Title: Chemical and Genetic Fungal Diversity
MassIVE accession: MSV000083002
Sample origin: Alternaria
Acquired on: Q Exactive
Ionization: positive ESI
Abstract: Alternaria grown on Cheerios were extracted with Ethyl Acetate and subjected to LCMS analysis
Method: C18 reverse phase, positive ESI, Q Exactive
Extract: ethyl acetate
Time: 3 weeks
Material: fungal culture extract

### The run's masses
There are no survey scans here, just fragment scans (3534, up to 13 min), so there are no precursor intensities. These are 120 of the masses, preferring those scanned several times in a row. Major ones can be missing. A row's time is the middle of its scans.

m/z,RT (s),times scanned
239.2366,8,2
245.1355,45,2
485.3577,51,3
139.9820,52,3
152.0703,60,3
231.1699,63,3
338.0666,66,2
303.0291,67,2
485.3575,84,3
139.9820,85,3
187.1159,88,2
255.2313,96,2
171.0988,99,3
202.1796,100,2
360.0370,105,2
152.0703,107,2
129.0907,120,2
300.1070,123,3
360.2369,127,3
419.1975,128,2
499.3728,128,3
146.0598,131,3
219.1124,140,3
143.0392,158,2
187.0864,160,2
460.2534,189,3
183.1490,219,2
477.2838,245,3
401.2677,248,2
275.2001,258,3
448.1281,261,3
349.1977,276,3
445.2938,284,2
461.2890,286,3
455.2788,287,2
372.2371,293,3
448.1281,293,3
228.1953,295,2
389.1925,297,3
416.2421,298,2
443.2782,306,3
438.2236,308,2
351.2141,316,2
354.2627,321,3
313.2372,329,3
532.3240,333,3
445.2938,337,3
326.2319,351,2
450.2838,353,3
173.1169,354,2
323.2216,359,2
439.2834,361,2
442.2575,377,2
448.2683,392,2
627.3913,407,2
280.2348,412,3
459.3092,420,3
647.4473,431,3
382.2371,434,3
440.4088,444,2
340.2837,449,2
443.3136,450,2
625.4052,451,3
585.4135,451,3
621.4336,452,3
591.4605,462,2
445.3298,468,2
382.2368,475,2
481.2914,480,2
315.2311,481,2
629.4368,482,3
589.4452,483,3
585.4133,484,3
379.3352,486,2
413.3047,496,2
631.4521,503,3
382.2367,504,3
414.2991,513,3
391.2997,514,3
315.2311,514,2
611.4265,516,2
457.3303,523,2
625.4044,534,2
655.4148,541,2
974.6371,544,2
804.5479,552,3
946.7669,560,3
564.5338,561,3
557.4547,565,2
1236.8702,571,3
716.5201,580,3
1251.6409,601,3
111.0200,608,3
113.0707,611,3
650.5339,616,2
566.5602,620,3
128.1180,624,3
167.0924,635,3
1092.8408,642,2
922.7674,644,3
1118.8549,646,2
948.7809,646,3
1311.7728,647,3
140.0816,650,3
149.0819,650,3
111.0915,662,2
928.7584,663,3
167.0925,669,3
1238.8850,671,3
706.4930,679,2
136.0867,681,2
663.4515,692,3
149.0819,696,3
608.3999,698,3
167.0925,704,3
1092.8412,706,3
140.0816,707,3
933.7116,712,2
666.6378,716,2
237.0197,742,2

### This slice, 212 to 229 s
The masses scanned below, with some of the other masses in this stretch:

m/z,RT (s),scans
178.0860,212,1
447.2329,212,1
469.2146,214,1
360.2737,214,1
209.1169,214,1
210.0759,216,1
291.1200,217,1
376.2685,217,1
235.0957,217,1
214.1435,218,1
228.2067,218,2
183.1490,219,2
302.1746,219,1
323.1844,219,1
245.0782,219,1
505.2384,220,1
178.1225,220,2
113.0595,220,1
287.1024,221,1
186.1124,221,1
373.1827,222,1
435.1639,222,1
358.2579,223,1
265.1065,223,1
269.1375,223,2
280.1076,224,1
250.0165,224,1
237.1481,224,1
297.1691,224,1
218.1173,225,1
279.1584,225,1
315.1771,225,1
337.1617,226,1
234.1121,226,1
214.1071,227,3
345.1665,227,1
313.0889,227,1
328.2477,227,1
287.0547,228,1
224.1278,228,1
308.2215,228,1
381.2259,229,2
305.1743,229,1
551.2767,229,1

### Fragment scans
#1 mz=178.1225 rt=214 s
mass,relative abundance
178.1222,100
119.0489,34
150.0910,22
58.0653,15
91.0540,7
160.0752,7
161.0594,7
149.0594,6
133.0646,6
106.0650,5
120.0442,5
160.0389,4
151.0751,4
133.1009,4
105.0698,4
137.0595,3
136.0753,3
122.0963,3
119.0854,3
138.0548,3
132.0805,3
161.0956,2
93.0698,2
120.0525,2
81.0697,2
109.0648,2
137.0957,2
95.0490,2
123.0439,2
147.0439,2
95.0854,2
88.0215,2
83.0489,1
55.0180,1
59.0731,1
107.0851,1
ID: Composition C11H16NO+; not identified further.
Peak formulas, by exact mass: 178.1222 C11H16NO+ precursor; 161.0956 C11H13O+ (NH3 lost); 150.0910 C9H12NO+ (C2H4 lost); 137.0957 C9H13O+ (C2H3N lost); 136.0753 C8H10NO+ (C3H6 lost); 133.1009 C10H13+ (CH3NO lost); 133.0646 C9H9O+ (C2H7N lost); 132.0805 C9H10N+ (C2H6O lost); 122.0963 C8H12N+ (C3H4O lost); 120.0442 C7H6NO+ (C4H10 lost); 119.0854 C9H11+ (C2H5NO lost); 119.0489 C8H7O+ (C3H9N lost); 109.0648 C7H9O+ (C4H7N lost); 106.0650 C7H8N+ (C4H8O lost); 105.0698 C8H9+ (C3H7NO lost); 95.0854 C7H11+ (C4H5NO lost); 95.0490 C6H7O+ (C5H9N lost); 93.0698 C7H9+ (C4H7NO lost); 91.0540 C7H7+ (C4H9NO lost); 83.0489 C5H7O+ (C6H9N lost); 81.0697 C6H9+ (C5H7NO lost); 58.0653 C3H8N+; 55.0180 C3H3O+

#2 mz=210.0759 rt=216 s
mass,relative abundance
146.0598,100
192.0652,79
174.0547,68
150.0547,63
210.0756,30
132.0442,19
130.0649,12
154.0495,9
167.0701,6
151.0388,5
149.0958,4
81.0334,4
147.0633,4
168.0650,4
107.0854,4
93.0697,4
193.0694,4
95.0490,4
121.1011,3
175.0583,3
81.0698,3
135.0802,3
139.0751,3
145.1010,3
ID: Likely formula C10H11NO4 ([M+H]+, ion C10H12NO4+).
Peak formulas, by exact mass: 210.0756 C10H12NO4+ precursor; 192.0652 C10H10NO3+ (H2O lost); 174.0547 C10H8NO2+ (2 H2O lost); 168.0650 C8H10NO3+ (C2H2O lost); 167.0701 C9H11O3+ (HNCO lost); 154.0495 C7H8NO3+ (C3H4O lost); 151.0388 C8H7O3+ (C2H5NO lost); 150.0547 C8H8NO2+ (C2H4O2 lost); 146.0598 C9H8NO+ (CH2O2 + H2O lost); 132.0442 C8H6NO+ (C2H6O3 lost); 130.0649 C9H8N+ (CH4O4 lost); 81.0334 C5H5O+

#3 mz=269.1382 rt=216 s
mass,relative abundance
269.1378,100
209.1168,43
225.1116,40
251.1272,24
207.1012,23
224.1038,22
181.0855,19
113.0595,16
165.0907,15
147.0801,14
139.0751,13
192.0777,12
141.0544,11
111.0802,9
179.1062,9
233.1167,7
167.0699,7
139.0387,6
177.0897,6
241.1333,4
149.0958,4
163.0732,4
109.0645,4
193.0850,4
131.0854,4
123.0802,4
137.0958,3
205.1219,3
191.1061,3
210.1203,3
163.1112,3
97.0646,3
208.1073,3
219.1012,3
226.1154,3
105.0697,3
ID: Composition C14H21O5+; not identified further.
Peak formulas, by exact mass: 269.1378 C14H21O5+ precursor; 251.1272 C14H19O4+ (H2O lost); 233.1167 C14H17O3+ (2 H2O lost); 225.1116 C12H17O4+ (C2H4O lost); 224.1038 C12H16O4+•; 219.1012 C13H15O3+; 209.1168 C12H17O3+ (C2H4O2 lost); 207.1012 C12H15O3+ (C2H6O2 lost); 205.1219 C13H17O2+ (CH2O2 + H2O lost); 193.0850 C11H13O3+ (C3H8O2 lost); 192.0777 C11H12O3+•; 191.1061 C12H15O2+ (C2H6O3 lost); 181.0855 C10H13O3+ (C4H8O2 lost); 179.1062 C11H15O2+ (C3H6O3 lost); 177.0897 C11H13O2+ (C3H8O3 lost); 167.0699 C9H11O3+; 165.0907 C10H13O2+; 163.1112 C11H15O+; 149.0958 C10H13O+; 147.0801 C10H11O+; 141.0544 C7H9O3+; 139.0751 C8H11O2+; 139.0387 C7H7O3+; 137.0958 C9H13O+; 131.0854 C10H11+; 123.0802 C8H11O+; 113.0595 C6H9O2+; 111.0802 C7H11O+; 109.0645 C7H9O+; 105.0697 C8H9+; 97.0646 C6H9O+

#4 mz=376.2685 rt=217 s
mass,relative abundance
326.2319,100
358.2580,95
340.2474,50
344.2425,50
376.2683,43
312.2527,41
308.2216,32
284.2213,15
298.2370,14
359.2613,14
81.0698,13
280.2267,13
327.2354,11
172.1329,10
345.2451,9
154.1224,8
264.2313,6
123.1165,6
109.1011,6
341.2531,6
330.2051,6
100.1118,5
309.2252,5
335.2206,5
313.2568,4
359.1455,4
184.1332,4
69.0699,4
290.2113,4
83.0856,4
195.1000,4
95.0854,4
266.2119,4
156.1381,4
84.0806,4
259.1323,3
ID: Likely formula C19H37NO6 ([M+H]+, ion C19H38NO6+).
Peak formulas, by exact mass: 376.2683 C19H38NO6+ precursor; 358.2580 C19H36NO5+ (H2O lost); 344.2425 C18H34NO5+ (CH4O lost); 340.2474 C19H34NO4+ (2 H2O lost); 326.2319 C18H32NO4+; 312.2527 C18H34NO3+ (CH2O2 + H2O lost); 308.2216 C18H30NO3+; 298.2370 C17H32NO3+ (C2H6O3 lost); 284.2213 C16H30NO3+ (C3H8O3 lost); 280.2267 C17H30NO2+; 264.2313 C17H30NO+; 172.1329 C9H18NO2+; 154.1224 C9H16NO+; 123.1165 C9H15+; 109.1011 C8H13+; 100.1118 C6H14N+; 81.0698 C6H9+

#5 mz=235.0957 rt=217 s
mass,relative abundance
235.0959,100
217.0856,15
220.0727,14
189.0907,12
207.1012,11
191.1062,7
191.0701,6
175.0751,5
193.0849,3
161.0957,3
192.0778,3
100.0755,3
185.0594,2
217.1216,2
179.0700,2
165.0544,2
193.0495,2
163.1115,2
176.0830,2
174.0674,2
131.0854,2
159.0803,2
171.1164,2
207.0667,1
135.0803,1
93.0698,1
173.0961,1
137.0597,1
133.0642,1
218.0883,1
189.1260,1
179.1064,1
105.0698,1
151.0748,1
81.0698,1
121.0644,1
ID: Composition C13H15O4+; not identified further.
Peak formulas, by exact mass: 235.0959 C13H15O4+ precursor; 220.0727 C12H12O4+•; 217.0856 C13H13O3+ (H2O lost); 207.1012 C12H15O3+ (CO lost); 193.0849 C11H13O3+ (C2H2O lost); 193.0495 C10H9O4+ (C3H6 lost); 192.0778 C11H12O3+•; 191.1062 C12H15O2+ (CO2 lost); 191.0701 C11H11O3+ (C2H4O lost); 189.0907 C12H13O2+ (CH2O2 lost); 185.0594 C12H9O2+; 179.1064 C11H15O2+ (C2O2 lost); 179.0700 C10H11O3+ (C3H4O lost); 176.0830 C11H12O2+•; 175.0751 C11H11O2+ (C2H4O2 lost); 174.0674 C11H10O2+•; 173.0961 C12H13O+ (CH2O3 lost); 165.0544 C9H9O3+ (C4H6O lost); 163.1115 C11H15O+ (C2O3 lost); 161.0957 C11H13O+ (C2H2O3 lost); 159.0803 C11H11O+ (C2H4O3 lost); 151.0748 C9H11O2+ (C4H4O2 lost); 137.0597 C8H9O2+ (C5H6O2 lost); 135.0803 C9H11O+; 133.0642 C9H9O+; 131.0854 C10H11+; 121.0644 C8H9O+; 105.0698 C8H9+; 93.0698 C7H9+; 81.0698 C6H9+

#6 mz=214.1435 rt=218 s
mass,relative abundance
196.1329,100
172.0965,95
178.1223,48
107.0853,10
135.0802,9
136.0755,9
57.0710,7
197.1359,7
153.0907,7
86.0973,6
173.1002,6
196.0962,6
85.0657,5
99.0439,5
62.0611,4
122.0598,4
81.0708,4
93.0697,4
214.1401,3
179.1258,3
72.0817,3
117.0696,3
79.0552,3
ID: Likely formula C11H19NO3 ([M+H]+, ion C11H20NO3+).
Peak formulas, by exact mass: 196.1329 C11H18NO2+ (H2O lost); 178.1223 C11H16NO+ (2 H2O lost); 172.0965 C8H14NO3+ (C3H6 lost); 153.0907 C9H13O2+ (C2H7NO lost); 136.0755 C8H10NO+; 135.0802 C9H11O+; 107.0853 C8H11+; 99.0439 C5H7O2+; 86.0973 C5H12N+

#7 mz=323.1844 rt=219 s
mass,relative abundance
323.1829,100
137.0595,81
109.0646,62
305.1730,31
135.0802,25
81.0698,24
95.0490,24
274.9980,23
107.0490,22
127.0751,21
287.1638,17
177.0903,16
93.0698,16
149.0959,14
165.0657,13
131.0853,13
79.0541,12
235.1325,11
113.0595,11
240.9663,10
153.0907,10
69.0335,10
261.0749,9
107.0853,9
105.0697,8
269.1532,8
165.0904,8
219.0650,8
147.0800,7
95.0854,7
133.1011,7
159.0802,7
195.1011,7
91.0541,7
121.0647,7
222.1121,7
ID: Composition C18H27O5+; not identified further.
Peak formulas, by exact mass: 323.1829 C18H27O5+ precursor; 287.1638 C18H23O3+ (2 H2O lost); 269.1532 C18H21O2+ (3 H2O lost); 235.1325 C14H19O3+ (C4H8O2 lost); 195.1011 C11H15O3+; 177.0903 C11H13O2+; 165.0904 C10H13O2+; 159.0802 C11H11O+; 153.0907 C9H13O2+; 149.0959 C10H13O+; 147.0800 C10H11O+; 137.0595 C8H9O2+; 135.0802 C9H11O+; 133.1011 C10H13+; 131.0853 C10H11+; 127.0751 C7H11O2+; 121.0647 C8H9O+; 113.0595 C6H9O2+; 109.0646 C7H9O+; 107.0853 C8H11+; 107.0490 C7H7O+; 105.0697 C8H9+; 95.0854 C7H11+; 95.0490 C6H7O+; 93.0698 C7H9+; 91.0541 C7H7+; 81.0698 C6H9+; 79.0541 C6H7+; 69.0335 C4H5O+

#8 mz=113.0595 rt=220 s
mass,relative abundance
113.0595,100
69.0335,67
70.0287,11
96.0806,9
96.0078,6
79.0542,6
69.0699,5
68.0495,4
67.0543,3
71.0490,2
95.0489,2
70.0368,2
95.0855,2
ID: Composition C6H9O2+; not identified further.
Peak formulas, by exact mass: 113.0595 C6H9O2+ precursor; 69.0699 C5H9+ (CO2 lost); 69.0335 C4H5O+ (C2H4O lost); 67.0543 C5H7+ (CH2O2 lost)
Possible structures for C6H10O3 [M+H-H2O]+ (probability): (Hydroxyethyl)methacrylate, C=C(C)C(=O)OCCO (0.39); not listed (0.61)

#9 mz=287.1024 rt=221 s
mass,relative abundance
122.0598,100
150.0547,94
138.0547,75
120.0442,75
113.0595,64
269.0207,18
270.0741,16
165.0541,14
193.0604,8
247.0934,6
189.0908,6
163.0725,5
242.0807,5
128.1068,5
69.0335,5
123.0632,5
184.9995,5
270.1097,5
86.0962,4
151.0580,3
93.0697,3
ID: Composition C15H15N2O4+; not identified further.
Peak formulas, by exact mass: 242.0807 C14H12NO3+ (CH3NO lost); 193.0604 C9H9N2O3+ (C6H6O lost); 189.0908 C12H13O2+ (C3H2N2O2 lost); 165.0541 C9H9O3+; 150.0547 C8H8NO2+; 138.0547 C7H8NO2+; 122.0598 C7H8NO+; 120.0442 C7H6NO+; 113.0595 C6H9O2+; 69.0335 C4H5O+

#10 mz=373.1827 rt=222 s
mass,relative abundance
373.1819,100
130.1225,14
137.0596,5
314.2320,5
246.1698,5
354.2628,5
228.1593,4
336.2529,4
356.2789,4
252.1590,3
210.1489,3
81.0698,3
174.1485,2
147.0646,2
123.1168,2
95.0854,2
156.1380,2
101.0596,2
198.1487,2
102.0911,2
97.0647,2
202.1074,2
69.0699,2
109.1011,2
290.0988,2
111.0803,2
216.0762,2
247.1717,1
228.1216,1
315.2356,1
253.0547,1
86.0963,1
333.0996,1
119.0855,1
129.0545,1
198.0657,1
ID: Fragments with one fitting formula: 174.1485 C9H20NO2+, 156.1380 C9H18NO+, 137.0596 C8H9O2+, 130.1225 C7H16NO+, 129.0545 C6H9O3+, 123.1168 C9H15+, 119.0855 C9H11+, 111.0803 C7H11O+, 109.1011 C8H13+, 102.0911 C5H12NO+, 101.0596 C5H9O2+, 97.0647 C6H9O+, 95.0854 C7H11+, 86.0963 C5H12N+, 81.0698 C6H9+, 69.0699 C5H9+.

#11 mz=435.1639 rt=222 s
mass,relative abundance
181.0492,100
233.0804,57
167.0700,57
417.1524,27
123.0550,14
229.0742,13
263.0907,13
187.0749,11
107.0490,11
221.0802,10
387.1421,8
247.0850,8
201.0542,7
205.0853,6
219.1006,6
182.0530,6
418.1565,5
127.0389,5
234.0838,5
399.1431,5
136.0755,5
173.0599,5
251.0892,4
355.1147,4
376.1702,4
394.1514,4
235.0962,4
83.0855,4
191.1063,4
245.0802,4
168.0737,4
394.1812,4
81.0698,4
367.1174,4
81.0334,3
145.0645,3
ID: Likely formula C22H26O9 ([M+H]+, ion C22H27O9+).
Peak formulas, by exact mass: 417.1524 C22H25O8+ (H2O lost); 399.1431 C22H23O7+ (2 H2O lost); 387.1421 C21H23O7+ (CH4O2 lost); 263.0907 C14H15O5+; 235.0962 C13H15O4+; 233.0804 C13H13O4+; 221.0802 C12H13O4+; 219.1006 C13H15O3+; 205.0853 C12H13O3+; 201.0542 C12H9O3+; 187.0749 C12H11O2+; 181.0492 C9H9O4+; 173.0599 C11H9O2+; 167.0700 C9H11O3+; 127.0389 C6H7O3+; 107.0490 C7H7O+; 83.0855 C6H11+
Possible structures for C22H26O9 [M+H]+ (probability): Ciwujiatone, COc1cc(C(=O)C2COC(c3cc(OC)c(O)c(OC)c3)C2CO)cc(OC)c1O (0.45); COc1cc(C2OCC3C2COC3(O)c2cc(OC)c(O)c(OC)c2)cc(OC)c1O (in silico) (0.03); not listed (0.52)

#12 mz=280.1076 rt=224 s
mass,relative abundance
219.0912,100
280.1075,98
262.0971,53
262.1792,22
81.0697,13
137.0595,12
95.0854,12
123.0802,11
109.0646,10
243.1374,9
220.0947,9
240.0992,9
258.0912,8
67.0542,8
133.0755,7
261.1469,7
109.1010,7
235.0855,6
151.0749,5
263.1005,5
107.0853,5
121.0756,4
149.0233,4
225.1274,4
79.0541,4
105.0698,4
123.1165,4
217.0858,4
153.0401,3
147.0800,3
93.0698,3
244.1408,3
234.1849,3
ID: Formula only (level 4): C16H13N3O2, [M+H]+.
Peak formulas, by exact mass: 280.1075 C16H14N3O2+ precursor; 262.0971 C16H12N3O+ (H2O lost); 235.0855 C15H11N2O+ (CH3NO lost); 219.0912 C15H11N2+ (CH3NO2 lost); 137.0595 C8H9O2+; 133.0755 C8H9N2+; 121.0756 C7H9N2+; 109.0646 C7H9O+; 81.0697 C6H9+; 67.0542 C5H7+

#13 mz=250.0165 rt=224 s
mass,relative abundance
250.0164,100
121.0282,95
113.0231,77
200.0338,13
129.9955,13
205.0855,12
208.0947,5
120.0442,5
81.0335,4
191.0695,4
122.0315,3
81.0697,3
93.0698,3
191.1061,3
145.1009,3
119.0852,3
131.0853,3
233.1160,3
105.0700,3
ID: Likely formula C11H7NO4S ([M+H]+, ion C11H8NO4S+). A better scan would help confirm this.
Peak formulas, by exact mass: 250.0164 C11H8NO4S+ precursor; 200.0338 C11H6NO3+ (H2OS lost); 129.9955 C4H4NO2S+; 121.0282 C7H5O2+; 120.0442 C7H6NO+; 113.0231 C5H5O3+

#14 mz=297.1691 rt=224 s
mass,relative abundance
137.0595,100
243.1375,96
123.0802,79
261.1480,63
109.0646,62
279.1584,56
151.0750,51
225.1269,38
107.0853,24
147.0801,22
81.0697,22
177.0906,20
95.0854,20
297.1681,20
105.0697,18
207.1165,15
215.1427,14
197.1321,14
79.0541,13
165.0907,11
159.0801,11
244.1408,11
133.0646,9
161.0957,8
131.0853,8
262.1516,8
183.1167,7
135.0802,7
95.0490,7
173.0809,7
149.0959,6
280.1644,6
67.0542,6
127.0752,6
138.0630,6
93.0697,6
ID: Composition C16H25O5+; not identified further.
Peak formulas, by exact mass: 297.1681 C16H25O5+ precursor; 279.1584 C16H23O4+ (H2O lost); 261.1480 C16H21O3+ (2 H2O lost); 243.1375 C16H19O2+ (3 H2O lost); 225.1269 C16H17O+; 215.1427 C15H19O+; 207.1165 C16H15+; 197.1321 C15H17+; 183.1167 C14H15+; 177.0906 C11H13O2+; 173.0809 C8H13O4+; 165.0907 C10H13O2+; 161.0957 C11H13O+; 159.0801 C11H11O+; 151.0750 C9H11O2+; 149.0959 C10H13O+; 147.0801 C10H11O+; 137.0595 C8H9O2+; 135.0802 C9H11O+; 133.0646 C9H9O+; 131.0853 C10H11+; 127.0752 C7H11O2+; 123.0802 C8H11O+; 109.0646 C7H9O+; 107.0853 C8H11+; 105.0697 C8H9+; 95.0854 C7H11+; 95.0490 C6H7O+; 93.0697 C7H9+; 81.0697 C6H9+; 79.0541 C6H7+; 67.0542 C5H7+

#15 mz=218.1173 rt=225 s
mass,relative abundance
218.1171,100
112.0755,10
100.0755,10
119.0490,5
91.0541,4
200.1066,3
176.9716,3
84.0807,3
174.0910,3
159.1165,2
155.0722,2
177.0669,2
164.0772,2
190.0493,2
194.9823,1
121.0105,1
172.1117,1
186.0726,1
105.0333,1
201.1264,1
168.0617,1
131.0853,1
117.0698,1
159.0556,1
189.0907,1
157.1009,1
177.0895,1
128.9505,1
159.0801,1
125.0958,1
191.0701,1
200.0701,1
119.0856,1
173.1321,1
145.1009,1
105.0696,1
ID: Likely formula C13H15NO2 ([M+H]+, ion C13H16NO2+).
Peak formulas, by exact mass: 218.1171 C13H16NO2+ precursor; 200.1066 C13H14NO+ (H2O lost); 189.0907 C12H13O2+ (CH3N lost); 174.0910 C11H12NO+ (C2H4O lost); 172.1117 C12H14N+ (CH2O2 lost); 159.1165 C12H15+ (CHNO2 lost); 159.0801 C11H11O+ (C2H5NO lost); 157.1009 C12H13+ (CH3NO2 lost); 155.0722 C11H9N+•; 145.1009 C11H13+ (C2H3NO2 lost); 131.0853 C10H11+ (C3H5NO2 lost); 125.0958 C8H13O+ (C5H3NO lost); 119.0856 C9H11+ (C4H5NO2 lost); 119.0490 C8H7O+ (C5H9NO lost); 117.0698 C9H9+; 112.0755 C6H10NO+; 105.0696 C8H9+; 105.0333 C7H5O+; 100.0755 C5H10NO+; 91.0541 C7H7+; 84.0807 C5H10N+
Possible structures for C13H15NO2 [M+H]+ (probability): 1-phenacylpiperidin-2-one, O=C(CN1CCCCC1=O)c1ccccc1 (0.40); not listed (0.60)

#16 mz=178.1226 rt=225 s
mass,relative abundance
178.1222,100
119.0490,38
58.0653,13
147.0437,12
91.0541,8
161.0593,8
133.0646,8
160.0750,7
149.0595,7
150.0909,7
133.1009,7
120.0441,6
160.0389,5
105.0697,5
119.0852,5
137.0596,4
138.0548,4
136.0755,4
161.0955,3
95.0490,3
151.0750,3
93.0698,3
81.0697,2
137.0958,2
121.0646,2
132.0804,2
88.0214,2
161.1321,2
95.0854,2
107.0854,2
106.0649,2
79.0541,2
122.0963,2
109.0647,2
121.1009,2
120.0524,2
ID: Composition C11H16NO+; not identified further.
Peak formulas, by exact mass: 178.1222 C11H16NO+ precursor; 161.0955 C11H13O+ (NH3 lost); 150.0909 C9H12NO+ (C2H4 lost); 137.0958 C9H13O+ (C2H3N lost); 136.0755 C8H10NO+ (C3H6 lost); 133.1009 C10H13+ (CH3NO lost); 133.0646 C9H9O+ (C2H7N lost); 132.0804 C9H10N+ (C2H6O lost); 122.0963 C8H12N+ (C3H4O lost); 121.0646 C8H9O+ (C3H7N lost); 120.0441 C7H6NO+ (C4H10 lost); 119.0852 C9H11+ (C2H5NO lost); 119.0490 C8H7O+ (C3H9N lost); 109.0647 C7H9O+ (C4H7N lost); 107.0854 C8H11+ (C3H5NO lost); 106.0649 C7H8N+ (C4H8O lost); 105.0697 C8H9+ (C3H7NO lost); 95.0854 C7H11+ (C4H5NO lost); 95.0490 C6H7O+ (C5H9N lost); 93.0698 C7H9+ (C4H7NO lost); 91.0541 C7H7+ (C4H9NO lost); 81.0697 C6H9+ (C5H7NO lost); 79.0541 C6H7+ (C5H9NO lost); 58.0653 C3H8N+
Possible structures for C11H16NO [M]+ (probability): (2-formylphenyl)methyl-trimethylazanium, C[N+](C)(C)Cc1ccccc1C=O (0.16); trimethyl(phenacyl)azanium, C[N+](C)(C)CC(=O)c1ccccc1 (0.09); (3-formylphenyl)methyl-trimethylazanium, C[N+](C)(C)Cc1cccc(C=O)c1 (0.06); not listed (0.69)

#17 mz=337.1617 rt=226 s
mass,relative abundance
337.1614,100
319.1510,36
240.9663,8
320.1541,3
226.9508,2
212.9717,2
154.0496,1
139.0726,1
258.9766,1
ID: Composition C16H26NaO6+; not identified further.
Peak formulas, by exact mass: 337.1614 C16H26NaO6+ precursor; 319.1510 C16H24NaO5+ (H2O lost); 139.0726 C6H12NaO2+

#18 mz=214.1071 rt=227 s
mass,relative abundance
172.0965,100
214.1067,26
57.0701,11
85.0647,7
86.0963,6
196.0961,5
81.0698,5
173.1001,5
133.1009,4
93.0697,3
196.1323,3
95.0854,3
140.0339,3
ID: Composition C10H16NO4+; not identified further.
Peak formulas, by exact mass: 214.1067 C10H16NO4+ precursor; 196.0961 C10H14NO3+ (H2O lost); 172.0965 C8H14NO3+ (C2H2O lost); 86.0963 C5H12N+; 85.0647 C5H9O+; 81.0698 C6H9+; 57.0701 C4H9+

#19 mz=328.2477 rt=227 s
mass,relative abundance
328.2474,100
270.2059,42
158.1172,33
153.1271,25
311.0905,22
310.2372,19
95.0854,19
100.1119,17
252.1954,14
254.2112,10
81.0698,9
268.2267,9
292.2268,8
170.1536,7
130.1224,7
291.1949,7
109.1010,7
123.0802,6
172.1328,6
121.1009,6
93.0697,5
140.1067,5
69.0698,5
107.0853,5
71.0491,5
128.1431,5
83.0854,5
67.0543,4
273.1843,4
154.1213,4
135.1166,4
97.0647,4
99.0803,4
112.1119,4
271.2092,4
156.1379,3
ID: Composition C18H34NO4+; not identified further.
Peak formulas, by exact mass: 328.2474 C18H34NO4+ precursor; 310.2372 C18H32NO3+ (H2O lost); 292.2268 C18H30NO2+ (2 H2O lost); 270.2059 C15H28NO3+ (C3H6O lost); 268.2267 C16H30NO2+ (C2H4O2 lost); 254.2112 C15H28NO2+ (C3H6O2 lost); 252.1954 C15H26NO2+ (C3H8O2 lost); 172.1328 C9H18NO2+; 170.1536 C10H20NO+; 158.1172 C8H16NO2+; 156.1379 C9H18NO+; 153.1271 C10H17O+; 140.1067 C8H14NO+; 135.1166 C10H15+; 130.1224 C7H16NO+; 128.1431 C8H18N+; 123.0802 C8H11O+; 112.1119 C7H14N+; 109.1010 C8H13+; 107.0853 C8H11+; 100.1119 C6H14N+; 99.0803 C6H11O+; 97.0647 C6H9O+; 95.0854 C7H11+; 93.0697 C7H9+; 83.0854 C6H11+; 81.0698 C6H9+; 71.0491 C4H7O+; 69.0698 C5H9+; 67.0543 C5H7+

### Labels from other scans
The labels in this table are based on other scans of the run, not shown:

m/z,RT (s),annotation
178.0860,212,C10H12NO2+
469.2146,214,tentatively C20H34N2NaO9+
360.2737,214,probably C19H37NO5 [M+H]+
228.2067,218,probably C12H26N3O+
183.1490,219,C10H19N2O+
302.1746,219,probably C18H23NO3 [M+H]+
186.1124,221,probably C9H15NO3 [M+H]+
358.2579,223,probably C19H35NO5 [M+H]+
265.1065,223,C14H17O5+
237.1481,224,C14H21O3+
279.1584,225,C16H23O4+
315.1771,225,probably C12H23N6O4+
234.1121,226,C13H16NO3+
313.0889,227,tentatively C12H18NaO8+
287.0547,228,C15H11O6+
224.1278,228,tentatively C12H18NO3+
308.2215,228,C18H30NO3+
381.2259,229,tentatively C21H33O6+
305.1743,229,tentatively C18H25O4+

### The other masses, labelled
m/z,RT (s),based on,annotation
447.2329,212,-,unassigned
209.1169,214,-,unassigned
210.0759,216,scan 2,probably C10H11NO4 [M+H]+
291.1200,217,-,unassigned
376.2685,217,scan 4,probably C19H37NO6 [M+H]+
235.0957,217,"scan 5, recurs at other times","C13H15O4+ (perhaps background, or a peak's tail)"
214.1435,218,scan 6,probably C11H19NO3 [M+H]+
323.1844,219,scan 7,C18H27O5+
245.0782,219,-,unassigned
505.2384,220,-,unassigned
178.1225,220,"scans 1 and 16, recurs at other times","C11H16NO+ (perhaps background, or a peak's tail)"
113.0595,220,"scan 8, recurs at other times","C6H9O2+ (perhaps background, or a peak's tail)"
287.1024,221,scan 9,C15H15N2O4+
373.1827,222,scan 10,unassigned
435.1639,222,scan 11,probably C22H26O9 [M+H]+
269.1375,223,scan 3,C14H21O5+
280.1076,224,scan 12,probably C16H13N3O2 [M+H]+
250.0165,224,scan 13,probably C11H7NO4S [M+H]+
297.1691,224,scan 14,C16H25O5+
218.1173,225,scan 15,probably C13H15NO2 [M+H]+
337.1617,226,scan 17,C16H26NaO6+
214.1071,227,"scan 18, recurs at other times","C10H16NO4+ (perhaps background, or a peak's tail)"
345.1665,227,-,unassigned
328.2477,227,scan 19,C18H34NO4+
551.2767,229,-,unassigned